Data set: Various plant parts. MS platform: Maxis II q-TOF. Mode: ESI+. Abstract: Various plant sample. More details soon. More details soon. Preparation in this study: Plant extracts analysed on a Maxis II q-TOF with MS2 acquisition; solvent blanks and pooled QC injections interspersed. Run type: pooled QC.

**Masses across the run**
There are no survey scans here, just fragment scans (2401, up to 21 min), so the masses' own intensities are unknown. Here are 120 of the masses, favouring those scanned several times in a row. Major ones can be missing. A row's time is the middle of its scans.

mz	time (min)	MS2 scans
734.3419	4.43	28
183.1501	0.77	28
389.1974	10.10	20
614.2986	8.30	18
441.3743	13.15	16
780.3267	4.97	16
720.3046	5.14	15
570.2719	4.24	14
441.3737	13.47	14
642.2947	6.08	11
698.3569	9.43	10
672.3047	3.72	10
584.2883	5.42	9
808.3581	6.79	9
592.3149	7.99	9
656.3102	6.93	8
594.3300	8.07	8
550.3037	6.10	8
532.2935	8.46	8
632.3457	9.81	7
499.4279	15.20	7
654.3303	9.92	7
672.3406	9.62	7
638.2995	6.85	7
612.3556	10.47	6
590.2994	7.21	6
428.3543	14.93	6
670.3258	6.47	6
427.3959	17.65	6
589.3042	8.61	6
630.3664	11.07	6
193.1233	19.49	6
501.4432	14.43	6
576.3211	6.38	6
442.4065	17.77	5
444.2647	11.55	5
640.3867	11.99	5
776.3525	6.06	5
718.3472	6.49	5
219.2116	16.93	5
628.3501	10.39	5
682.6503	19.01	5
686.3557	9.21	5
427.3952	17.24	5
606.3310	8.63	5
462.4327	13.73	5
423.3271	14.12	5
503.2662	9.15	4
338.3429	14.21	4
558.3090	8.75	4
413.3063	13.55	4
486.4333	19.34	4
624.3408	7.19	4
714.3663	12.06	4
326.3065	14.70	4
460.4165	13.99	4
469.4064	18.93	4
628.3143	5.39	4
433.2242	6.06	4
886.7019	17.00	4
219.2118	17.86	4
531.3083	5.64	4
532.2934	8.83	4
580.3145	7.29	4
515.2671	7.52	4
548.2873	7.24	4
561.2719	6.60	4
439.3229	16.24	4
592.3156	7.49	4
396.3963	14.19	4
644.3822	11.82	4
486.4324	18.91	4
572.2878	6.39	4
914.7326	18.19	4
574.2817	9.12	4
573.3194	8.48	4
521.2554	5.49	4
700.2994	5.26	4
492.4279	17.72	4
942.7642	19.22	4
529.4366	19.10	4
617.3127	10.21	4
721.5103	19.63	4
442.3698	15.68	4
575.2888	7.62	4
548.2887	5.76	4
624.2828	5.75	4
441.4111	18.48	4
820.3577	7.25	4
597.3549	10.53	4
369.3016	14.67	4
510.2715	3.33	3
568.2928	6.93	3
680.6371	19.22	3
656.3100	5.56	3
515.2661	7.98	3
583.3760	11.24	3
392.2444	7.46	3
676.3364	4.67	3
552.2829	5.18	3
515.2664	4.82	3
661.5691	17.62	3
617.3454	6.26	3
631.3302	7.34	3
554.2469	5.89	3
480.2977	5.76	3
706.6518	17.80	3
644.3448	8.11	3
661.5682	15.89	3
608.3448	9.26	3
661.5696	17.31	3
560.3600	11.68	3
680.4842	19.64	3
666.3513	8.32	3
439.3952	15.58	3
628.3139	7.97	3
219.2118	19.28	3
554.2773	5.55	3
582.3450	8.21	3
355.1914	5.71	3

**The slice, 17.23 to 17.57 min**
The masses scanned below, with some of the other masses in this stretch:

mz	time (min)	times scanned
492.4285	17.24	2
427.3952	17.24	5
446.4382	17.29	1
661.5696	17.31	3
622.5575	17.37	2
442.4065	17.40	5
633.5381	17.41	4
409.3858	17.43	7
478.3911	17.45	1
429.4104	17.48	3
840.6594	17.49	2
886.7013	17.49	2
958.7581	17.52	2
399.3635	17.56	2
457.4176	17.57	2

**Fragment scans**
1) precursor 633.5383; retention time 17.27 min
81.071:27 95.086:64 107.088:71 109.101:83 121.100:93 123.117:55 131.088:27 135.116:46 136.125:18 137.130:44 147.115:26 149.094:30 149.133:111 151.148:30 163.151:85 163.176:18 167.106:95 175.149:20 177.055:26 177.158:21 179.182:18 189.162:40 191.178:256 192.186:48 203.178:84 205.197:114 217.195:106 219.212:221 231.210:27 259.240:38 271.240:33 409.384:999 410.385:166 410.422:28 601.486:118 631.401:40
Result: Fragments with one fitting formula: 149.133 C11H17+, 123.117 C9H15+, 95.086 C7H11+. Formula: undetermined. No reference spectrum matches.

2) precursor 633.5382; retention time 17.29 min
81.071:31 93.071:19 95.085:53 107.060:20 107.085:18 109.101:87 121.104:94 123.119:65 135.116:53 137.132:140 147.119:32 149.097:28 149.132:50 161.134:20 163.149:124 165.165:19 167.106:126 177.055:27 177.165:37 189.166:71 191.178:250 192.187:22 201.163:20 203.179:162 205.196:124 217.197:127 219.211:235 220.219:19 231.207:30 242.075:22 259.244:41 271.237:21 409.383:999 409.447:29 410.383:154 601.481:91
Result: Ion formula probably C40H73O5+. A better scan would help confirm this. Confidence 0.51.
Candidates for C40H72O5 [M+H]+, with the chance of each: CCCCCCCCCC(=O)OC1CCC2(C)C(CCC3(C)C2CC(O)C2C(C(C)(O)CCCC(C)(C)O)CCC23C)C1(C)C: 7%; CCCCCCCCCC(=O)OC1CC2C3(C)CCC(O)C(C)(C)C3CCC2(C)C2(C)CCC(C(C)(O)CCCC(C)(C)O)C12: 6%; not listed: 87%
Peak formulas, by exact mass: 95.085 C7H11+; 109.101 C8H13+; 135.116 C10H15+; 137.132 C10H17+; 149.132 C11H17+; 163.149 C12H19+; 167.106 C10H15O2+; 189.166 C14H21+; 191.178 C14H23+; 203.179 C15H23+; 205.196 C15H25+; 217.197 C16H25+; 219.211 C16H27+; 259.244 C19H31+

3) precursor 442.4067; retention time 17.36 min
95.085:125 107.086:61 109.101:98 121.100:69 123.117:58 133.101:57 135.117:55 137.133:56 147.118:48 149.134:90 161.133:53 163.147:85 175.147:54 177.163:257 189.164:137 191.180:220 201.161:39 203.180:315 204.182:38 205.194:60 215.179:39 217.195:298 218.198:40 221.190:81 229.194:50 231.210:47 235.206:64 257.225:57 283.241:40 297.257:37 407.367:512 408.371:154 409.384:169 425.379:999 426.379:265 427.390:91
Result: Precursor loses NH3 to 425.379, H2O + NH3 to 407.367. Candidate ion formulas, none certain: C30H52NO+ 0.78; C27H56NOS+ 0.18. If right, neutral C30H51NO, [M+H]+. If C30H52NO+: assigned product ions: 425.379 C30H49O+, 407.367 C30H47+, 283.241 C21H31+, 257.225 C19H29+, 235.206 C16H27O+, 231.210 C17H27+, 229.194 C17H25+, 221.190 C15H25O+, 217.195 C16H25+, 205.194 C15H25+, 203.180 C15H23+, 191.180 C14H23+, 189.164 C14H21+, 177.163 C13H21+, 175.147 C13H19+, 163.147 C12H19+, 161.133 C12H17+, 149.134 C11H17+, 147.118 C11H15+, 137.133 C10H17+, 135.117 C10H15+, 133.101 C10H13+, 123.117 C9H15+, 121.100 C9H13+, 109.101 C8H13+, 107.086 C8H11+, 95.085 C7H11+. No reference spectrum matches.

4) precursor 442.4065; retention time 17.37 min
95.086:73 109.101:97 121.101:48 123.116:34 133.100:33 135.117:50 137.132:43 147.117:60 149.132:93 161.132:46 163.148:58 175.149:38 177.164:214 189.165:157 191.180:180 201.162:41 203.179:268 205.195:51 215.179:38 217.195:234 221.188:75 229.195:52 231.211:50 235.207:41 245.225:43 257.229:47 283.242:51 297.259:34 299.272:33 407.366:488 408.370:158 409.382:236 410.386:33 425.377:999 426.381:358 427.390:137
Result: Ion formula probably C31H53O+. The selected precursor is its M+1 isotope peak. Confidence 0.58.

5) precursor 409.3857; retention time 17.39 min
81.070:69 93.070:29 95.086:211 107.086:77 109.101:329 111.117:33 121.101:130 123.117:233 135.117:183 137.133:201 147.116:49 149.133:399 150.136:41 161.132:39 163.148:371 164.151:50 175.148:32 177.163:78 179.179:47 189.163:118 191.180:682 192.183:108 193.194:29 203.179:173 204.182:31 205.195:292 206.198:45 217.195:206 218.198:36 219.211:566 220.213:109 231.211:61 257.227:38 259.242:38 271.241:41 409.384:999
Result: The ion is C30H49+. A better scan would help confirm this. Confidence 0.94.
Peak formulas, by exact mass: 81.070 C6H9+; 93.070 C7H9+; 95.086 C7H11+; 107.086 C8H11+; 109.101 C8H13+; 111.117 C8H15+; 121.101 C9H13+; 123.117 C9H15+; 135.117 C10H15+; 137.133 C10H17+; 147.116 C11H15+; 149.133 C11H17+; 161.132 C12H17+; 163.148 C12H19+; 175.148 C13H19+; 177.163 C13H21+; 179.179 C13H23+; 189.163 C14H21+; 191.180 C14H23+; 193.194 C14H25+; 203.179 C15H23+; 205.195 C15H25+; 217.195 C16H25+; 219.211 C16H27+; 231.211 C17H27+; 257.227 C19H29+; 259.242 C19H31+; 271.241 C20H31+; 409.384 precursor

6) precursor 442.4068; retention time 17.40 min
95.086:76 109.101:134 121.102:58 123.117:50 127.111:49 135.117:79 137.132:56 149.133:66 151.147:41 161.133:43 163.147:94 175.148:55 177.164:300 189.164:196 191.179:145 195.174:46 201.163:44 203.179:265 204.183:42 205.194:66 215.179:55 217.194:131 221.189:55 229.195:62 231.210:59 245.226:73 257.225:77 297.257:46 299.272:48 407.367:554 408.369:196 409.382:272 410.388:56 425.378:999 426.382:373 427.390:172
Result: Ion formula probably C31H53O+. The selected precursor is its M+1 isotope peak. Confidence 0.57.

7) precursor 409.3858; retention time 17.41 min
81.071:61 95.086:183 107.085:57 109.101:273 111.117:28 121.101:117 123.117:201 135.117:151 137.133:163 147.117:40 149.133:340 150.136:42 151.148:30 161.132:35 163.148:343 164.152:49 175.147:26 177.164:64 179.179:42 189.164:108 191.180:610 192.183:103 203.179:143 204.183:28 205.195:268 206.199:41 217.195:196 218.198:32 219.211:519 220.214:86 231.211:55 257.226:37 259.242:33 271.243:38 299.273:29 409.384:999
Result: The ion is C30H49+. A better scan would help confirm this. Confidence 0.96.
Peak formulas, by exact mass: 81.071 C6H9+; 95.086 C7H11+; 107.085 C8H11+; 109.101 C8H13+; 111.117 C8H15+; 121.101 C9H13+; 123.117 C9H15+; 135.117 C10H15+; 137.133 C10H17+; 147.117 C11H15+; 149.133 C11H17+; 151.148 C11H19+; 161.132 C12H17+; 163.148 C12H19+; 175.147 C13H19+; 177.164 C13H21+; 179.179 C13H23+; 189.164 C14H21+; 191.180 C14H23+; 203.179 C15H23+; 205.195 C15H25+; 217.195 C16H25+; 219.211 C16H27+; 231.211 C17H27+; 257.226 C19H29+; 259.242 C19H31+; 271.243 C20H31+; 299.273 C22H35+; 409.384 precursor

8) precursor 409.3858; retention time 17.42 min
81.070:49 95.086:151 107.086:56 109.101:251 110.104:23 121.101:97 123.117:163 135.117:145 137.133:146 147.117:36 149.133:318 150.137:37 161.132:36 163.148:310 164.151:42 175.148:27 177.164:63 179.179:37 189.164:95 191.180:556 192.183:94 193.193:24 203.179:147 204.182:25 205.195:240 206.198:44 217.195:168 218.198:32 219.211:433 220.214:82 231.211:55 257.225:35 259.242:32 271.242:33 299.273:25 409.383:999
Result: The ion is C30H49+. A better scan would help confirm this. Confidence 0.96.
Peak formulas, by exact mass: 81.070 C6H9+; 95.086 C7H11+; 107.086 C8H11+; 109.101 C8H13+; 121.101 C9H13+; 123.117 C9H15+; 135.117 C10H15+; 137.133 C10H17+; 147.117 C11H15+; 149.133 C11H17+; 161.132 C12H17+; 163.148 C12H19+; 175.148 C13H19+; 177.164 C13H21+; 179.179 C13H23+; 189.164 C14H21+; 191.180 C14H23+; 193.193 C14H25+; 203.179 C15H23+; 205.195 C15H25+; 217.195 C16H25+; 219.211 C16H27+; 231.211 C17H27+; 257.225 C19H29+; 259.242 C19H31+; 271.242 C20H31+; 299.273 C22H35+; 409.383 precursor

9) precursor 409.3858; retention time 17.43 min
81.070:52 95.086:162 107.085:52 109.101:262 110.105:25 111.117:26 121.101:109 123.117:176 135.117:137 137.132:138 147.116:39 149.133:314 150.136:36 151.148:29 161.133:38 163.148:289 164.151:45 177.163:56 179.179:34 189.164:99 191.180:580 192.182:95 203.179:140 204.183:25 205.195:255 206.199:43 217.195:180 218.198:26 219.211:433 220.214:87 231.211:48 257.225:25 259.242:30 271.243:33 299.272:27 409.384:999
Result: The ion is C30H49+. A better scan would help confirm this. Confidence 0.96.
Peak formulas, by exact mass: 81.070 C6H9+; 95.086 C7H11+; 107.085 C8H11+; 109.101 C8H13+; 111.117 C8H15+; 121.101 C9H13+; 123.117 C9H15+; 135.117 C10H15+; 137.132 C10H17+; 147.116 C11H15+; 149.133 C11H17+; 151.148 C11H19+; 161.133 C12H17+; 163.148 C12H19+; 177.163 C13H21+; 179.179 C13H23+; 189.164 C14H21+; 191.180 C14H23+; 203.179 C15H23+; 205.195 C15H25+; 217.195 C16H25+; 219.211 C16H27+; 231.211 C17H27+; 257.225 C19H29+; 259.242 C19H31+; 271.243 C20H31+; 299.272 C22H35+; 409.384 precursor

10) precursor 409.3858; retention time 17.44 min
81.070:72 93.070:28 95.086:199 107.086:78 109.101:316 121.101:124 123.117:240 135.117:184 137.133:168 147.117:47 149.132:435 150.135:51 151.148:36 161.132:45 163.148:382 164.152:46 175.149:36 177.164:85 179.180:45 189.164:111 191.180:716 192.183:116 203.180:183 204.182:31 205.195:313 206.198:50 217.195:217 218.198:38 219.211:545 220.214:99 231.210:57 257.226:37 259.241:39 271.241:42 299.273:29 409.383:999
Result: The ion is C30H49+. A better scan would help confirm this. Confidence 0.96.
Peak formulas, by exact mass: 81.070 C6H9+; 95.086 C7H11+; 107.086 C8H11+; 109.101 C8H13+; 121.101 C9H13+; 123.117 C9H15+; 135.117 C10H15+; 137.133 C10H17+; 147.117 C11H15+; 149.132 C11H17+; 151.148 C11H19+; 161.132 C12H17+; 163.148 C12H19+; 175.149 C13H19+; 177.164 C13H21+; 179.180 C13H23+; 189.164 C14H21+; 191.180 C14H23+; 203.180 C15H23+; 205.195 C15H25+; 217.195 C16H25+; 219.211 C16H27+; 231.210 C17H27+; 257.226 C19H29+; 259.241 C19H31+; 271.241 C20H31+; 299.273 C22H35+; 409.383 precursor

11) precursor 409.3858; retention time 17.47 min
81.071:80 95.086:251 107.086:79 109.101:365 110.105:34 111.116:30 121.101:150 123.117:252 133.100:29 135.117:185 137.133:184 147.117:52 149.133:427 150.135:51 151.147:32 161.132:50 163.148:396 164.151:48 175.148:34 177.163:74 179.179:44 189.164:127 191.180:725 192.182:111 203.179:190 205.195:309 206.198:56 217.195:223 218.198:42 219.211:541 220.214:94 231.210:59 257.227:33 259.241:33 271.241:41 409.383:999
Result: The ion is C30H49+. A better scan would help confirm this. Confidence 0.96.
Peak formulas, by exact mass: 81.071 C6H9+; 95.086 C7H11+; 107.086 C8H11+; 109.101 C8H13+; 111.116 C8H15+; 121.101 C9H13+; 123.117 C9H15+; 135.117 C10H15+; 137.133 C10H17+; 147.117 C11H15+; 149.133 C11H17+; 151.147 C11H19+; 161.132 C12H17+; 163.148 C12H19+; 175.148 C13H19+; 177.163 C13H21+; 179.179 C13H23+; 189.164 C14H21+; 191.180 C14H23+; 203.179 C15H23+; 205.195 C15H25+; 217.195 C16H25+; 219.211 C16H27+; 231.210 C17H27+; 257.227 C19H29+; 259.241 C19H31+; 271.241 C20H31+; 409.383 precursor

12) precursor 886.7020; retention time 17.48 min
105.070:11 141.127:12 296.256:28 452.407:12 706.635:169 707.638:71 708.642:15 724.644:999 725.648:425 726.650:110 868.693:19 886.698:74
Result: Precursor loses C6H10O5 to 724.644, C6H12O6 to 706.635. Formula: undetermined. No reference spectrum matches.

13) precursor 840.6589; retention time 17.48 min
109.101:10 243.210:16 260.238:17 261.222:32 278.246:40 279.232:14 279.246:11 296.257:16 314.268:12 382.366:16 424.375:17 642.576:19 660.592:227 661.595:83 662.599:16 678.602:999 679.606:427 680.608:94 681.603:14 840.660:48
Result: Probably HexCer 42:3;O4, C48H89NO10, as [M+H]+. A better scan would help confirm this. Confidence 0.76.
Peak formulas, by exact mass: 278.246 C18H32NO+; 660.592 C42H78NO4+; 678.602 C42H80NO5+; 840.660 precursor

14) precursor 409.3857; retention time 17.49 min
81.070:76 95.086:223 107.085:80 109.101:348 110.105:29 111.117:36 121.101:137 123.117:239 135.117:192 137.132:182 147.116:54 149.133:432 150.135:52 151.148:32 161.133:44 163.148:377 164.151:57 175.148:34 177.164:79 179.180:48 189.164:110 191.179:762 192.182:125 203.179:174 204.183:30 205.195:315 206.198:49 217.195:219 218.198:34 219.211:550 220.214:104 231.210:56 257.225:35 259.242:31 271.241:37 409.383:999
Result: The ion is C30H49+. A better scan would help confirm this. Confidence 0.96.
Peak formulas, by exact mass: 81.070 C6H9+; 95.086 C7H11+; 107.085 C8H11+; 109.101 C8H13+; 111.117 C8H15+; 121.101 C9H13+; 123.117 C9H15+; 135.117 C10H15+; 137.132 C10H17+; 147.116 C11H15+; 149.133 C11H17+; 151.148 C11H19+; 161.133 C12H17+; 163.148 C12H19+; 175.148 C13H19+; 177.164 C13H21+; 179.180 C13H23+; 189.164 C14H21+; 191.179 C14H23+; 203.179 C15H23+; 205.195 C15H25+; 217.195 C16H25+; 219.211 C16H27+; 231.210 C17H27+; 257.225 C19H29+; 259.242 C19H31+; 271.241 C20H31+; 409.383 precursor

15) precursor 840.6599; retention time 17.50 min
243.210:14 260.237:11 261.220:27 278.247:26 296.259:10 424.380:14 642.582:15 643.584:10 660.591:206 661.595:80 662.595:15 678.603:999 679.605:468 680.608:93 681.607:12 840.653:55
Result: Probably HexCer 42:3;O4, C48H89NO10, as [M+H]+. Confidence 0.81.
Peak formulas, by exact mass: 660.591 C42H78NO4+; 678.603 C42H80NO5+; 840.653 precursor

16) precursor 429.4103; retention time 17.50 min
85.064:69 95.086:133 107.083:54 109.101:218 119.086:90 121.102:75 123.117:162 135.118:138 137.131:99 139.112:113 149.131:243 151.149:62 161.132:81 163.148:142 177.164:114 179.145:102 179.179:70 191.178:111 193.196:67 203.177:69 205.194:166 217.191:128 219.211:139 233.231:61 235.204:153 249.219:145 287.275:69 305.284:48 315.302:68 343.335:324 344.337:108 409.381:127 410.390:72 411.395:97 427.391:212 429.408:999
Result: Ion formula probably C30H53O+. This ion alone may not settle the call. Confidence 0.69.
Peak formulas, by exact mass: 85.064 C5H9O+; 95.086 C7H11+; 109.101 C8H13+; 119.086 C9H11+; 121.102 C9H13+; 123.117 C9H15+; 135.118 C10H15+; 137.131 C10H17+; 139.112 C9H15O+; 149.131 C11H17+; 151.149 C11H19+; 161.132 C12H17+; 163.148 C12H19+; 177.164 C13H21+; 179.179 C13H23+; 191.178 C14H23+; 193.196 C14H25+; 203.177 C15H23+; 205.194 C15H25+; 219.211 C16H27+; 235.204 C16H27O+; 249.219 C17H29O+; 287.275 C21H35+; 305.284 C21H37O+; 315.302 C23H39+; 343.335 C25H43+ loss of C5H10O; 411.395 C30H51+ loss of H2O; 429.408 precursor

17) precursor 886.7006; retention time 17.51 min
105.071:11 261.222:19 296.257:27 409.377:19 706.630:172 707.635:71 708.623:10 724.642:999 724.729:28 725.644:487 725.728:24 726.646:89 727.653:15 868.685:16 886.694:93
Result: Precursor loses C6H10O5 to 724.642, C6H12O6 to 706.630. Formula: undetermined. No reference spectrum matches.

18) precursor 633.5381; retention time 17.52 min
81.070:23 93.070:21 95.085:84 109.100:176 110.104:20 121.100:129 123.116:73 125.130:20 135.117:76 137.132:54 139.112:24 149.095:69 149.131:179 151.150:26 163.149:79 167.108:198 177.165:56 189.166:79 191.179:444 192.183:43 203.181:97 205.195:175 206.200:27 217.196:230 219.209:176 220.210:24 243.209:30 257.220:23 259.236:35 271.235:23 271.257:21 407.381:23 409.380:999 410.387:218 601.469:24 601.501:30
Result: Ion formula probably C40H73O5+. A better scan would help confirm this. Confidence 0.57.
Candidates for C40H72O5 [M+H]+, with the chance of each: CCCCCCCCCC(=O)OC1CCC2(C)C(CCC3(C)C2CC(O)C2C(C(C)(O)CCCC(C)(C)O)CCC23C)C1(C)C: 8%; CCCCCCCCCC(=O)OC1CC2C3(C)CCC(O)C(C)(C)C3CCC2(C)C2(C)CCC(C(C)(O)CCCC(C)(C)O)C12: 7%; not listed: 85%
Peak formulas, by exact mass: 95.085 C7H11+; 109.100 C8H13+; 121.100 C9H13+; 123.116 C9H15+; 135.117 C10H15+; 137.132 C10H17+; 149.095 C10H13O+; 149.131 C11H17+; 163.149 C12H19+; 167.108 C10H15O2+; 177.165 C13H21+; 191.179 C14H23+; 203.181 C15H23+; 205.195 C15H25+; 217.196 C16H25+; 219.209 C16H27+

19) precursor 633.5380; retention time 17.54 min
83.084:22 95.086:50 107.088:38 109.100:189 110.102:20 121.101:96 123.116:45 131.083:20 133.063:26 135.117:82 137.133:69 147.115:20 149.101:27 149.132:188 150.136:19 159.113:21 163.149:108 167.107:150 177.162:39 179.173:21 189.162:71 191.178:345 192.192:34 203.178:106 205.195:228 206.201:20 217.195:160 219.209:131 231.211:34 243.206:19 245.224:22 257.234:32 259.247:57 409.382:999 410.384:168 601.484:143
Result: Ion formula probably C40H73O5+. A better scan would help confirm this. Confidence 0.54.
Candidates for C40H72O5 [M+H]+, with the chance of each: CCCCCCCCCC(=O)OC1CCC2(C)C(CCC3(C)C2CC(O)C2C(C(C)(O)CCCC(C)(C)O)CCC23C)C1(C)C: 7%; CCCCCCCCCC(=O)OC1CC2C3(C)CCC(O)C(C)(C)C3CCC2(C)C2(C)CCC(C(C)(O)CCCC(C)(C)O)C12: 6%; not listed: 87%
Peak formulas, by exact mass: 95.086 C7H11+; 109.100 C8H13+; 121.101 C9H13+; 123.116 C9H15+; 135.117 C10H15+; 137.133 C10H17+; 149.132 C11H17+; 163.149 C12H19+; 167.107 C10H15O2+; 189.162 C14H21+; 191.178 C14H23+; 203.178 C15H23+; 205.195 C15H25+; 217.195 C16H25+; 219.209 C16H27+

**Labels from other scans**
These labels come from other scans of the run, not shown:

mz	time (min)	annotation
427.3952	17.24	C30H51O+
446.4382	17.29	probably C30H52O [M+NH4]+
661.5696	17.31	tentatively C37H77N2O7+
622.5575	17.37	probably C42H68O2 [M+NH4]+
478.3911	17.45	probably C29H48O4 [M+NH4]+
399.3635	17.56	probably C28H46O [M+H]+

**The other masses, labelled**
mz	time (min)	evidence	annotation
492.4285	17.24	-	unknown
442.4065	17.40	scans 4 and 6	perhaps an isotope peak of C31H53O+
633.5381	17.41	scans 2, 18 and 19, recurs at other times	tentatively C40H73O5+ (perhaps background, or a peak's tail)
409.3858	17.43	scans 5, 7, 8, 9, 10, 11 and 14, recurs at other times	probably C30H49+ (perhaps background, or a peak's tail)
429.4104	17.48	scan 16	tentatively C30H53O+
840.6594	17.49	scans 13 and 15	likely HexCer 42:3;O4, C48H89NO10 [M+H]+
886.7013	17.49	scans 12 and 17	unknown
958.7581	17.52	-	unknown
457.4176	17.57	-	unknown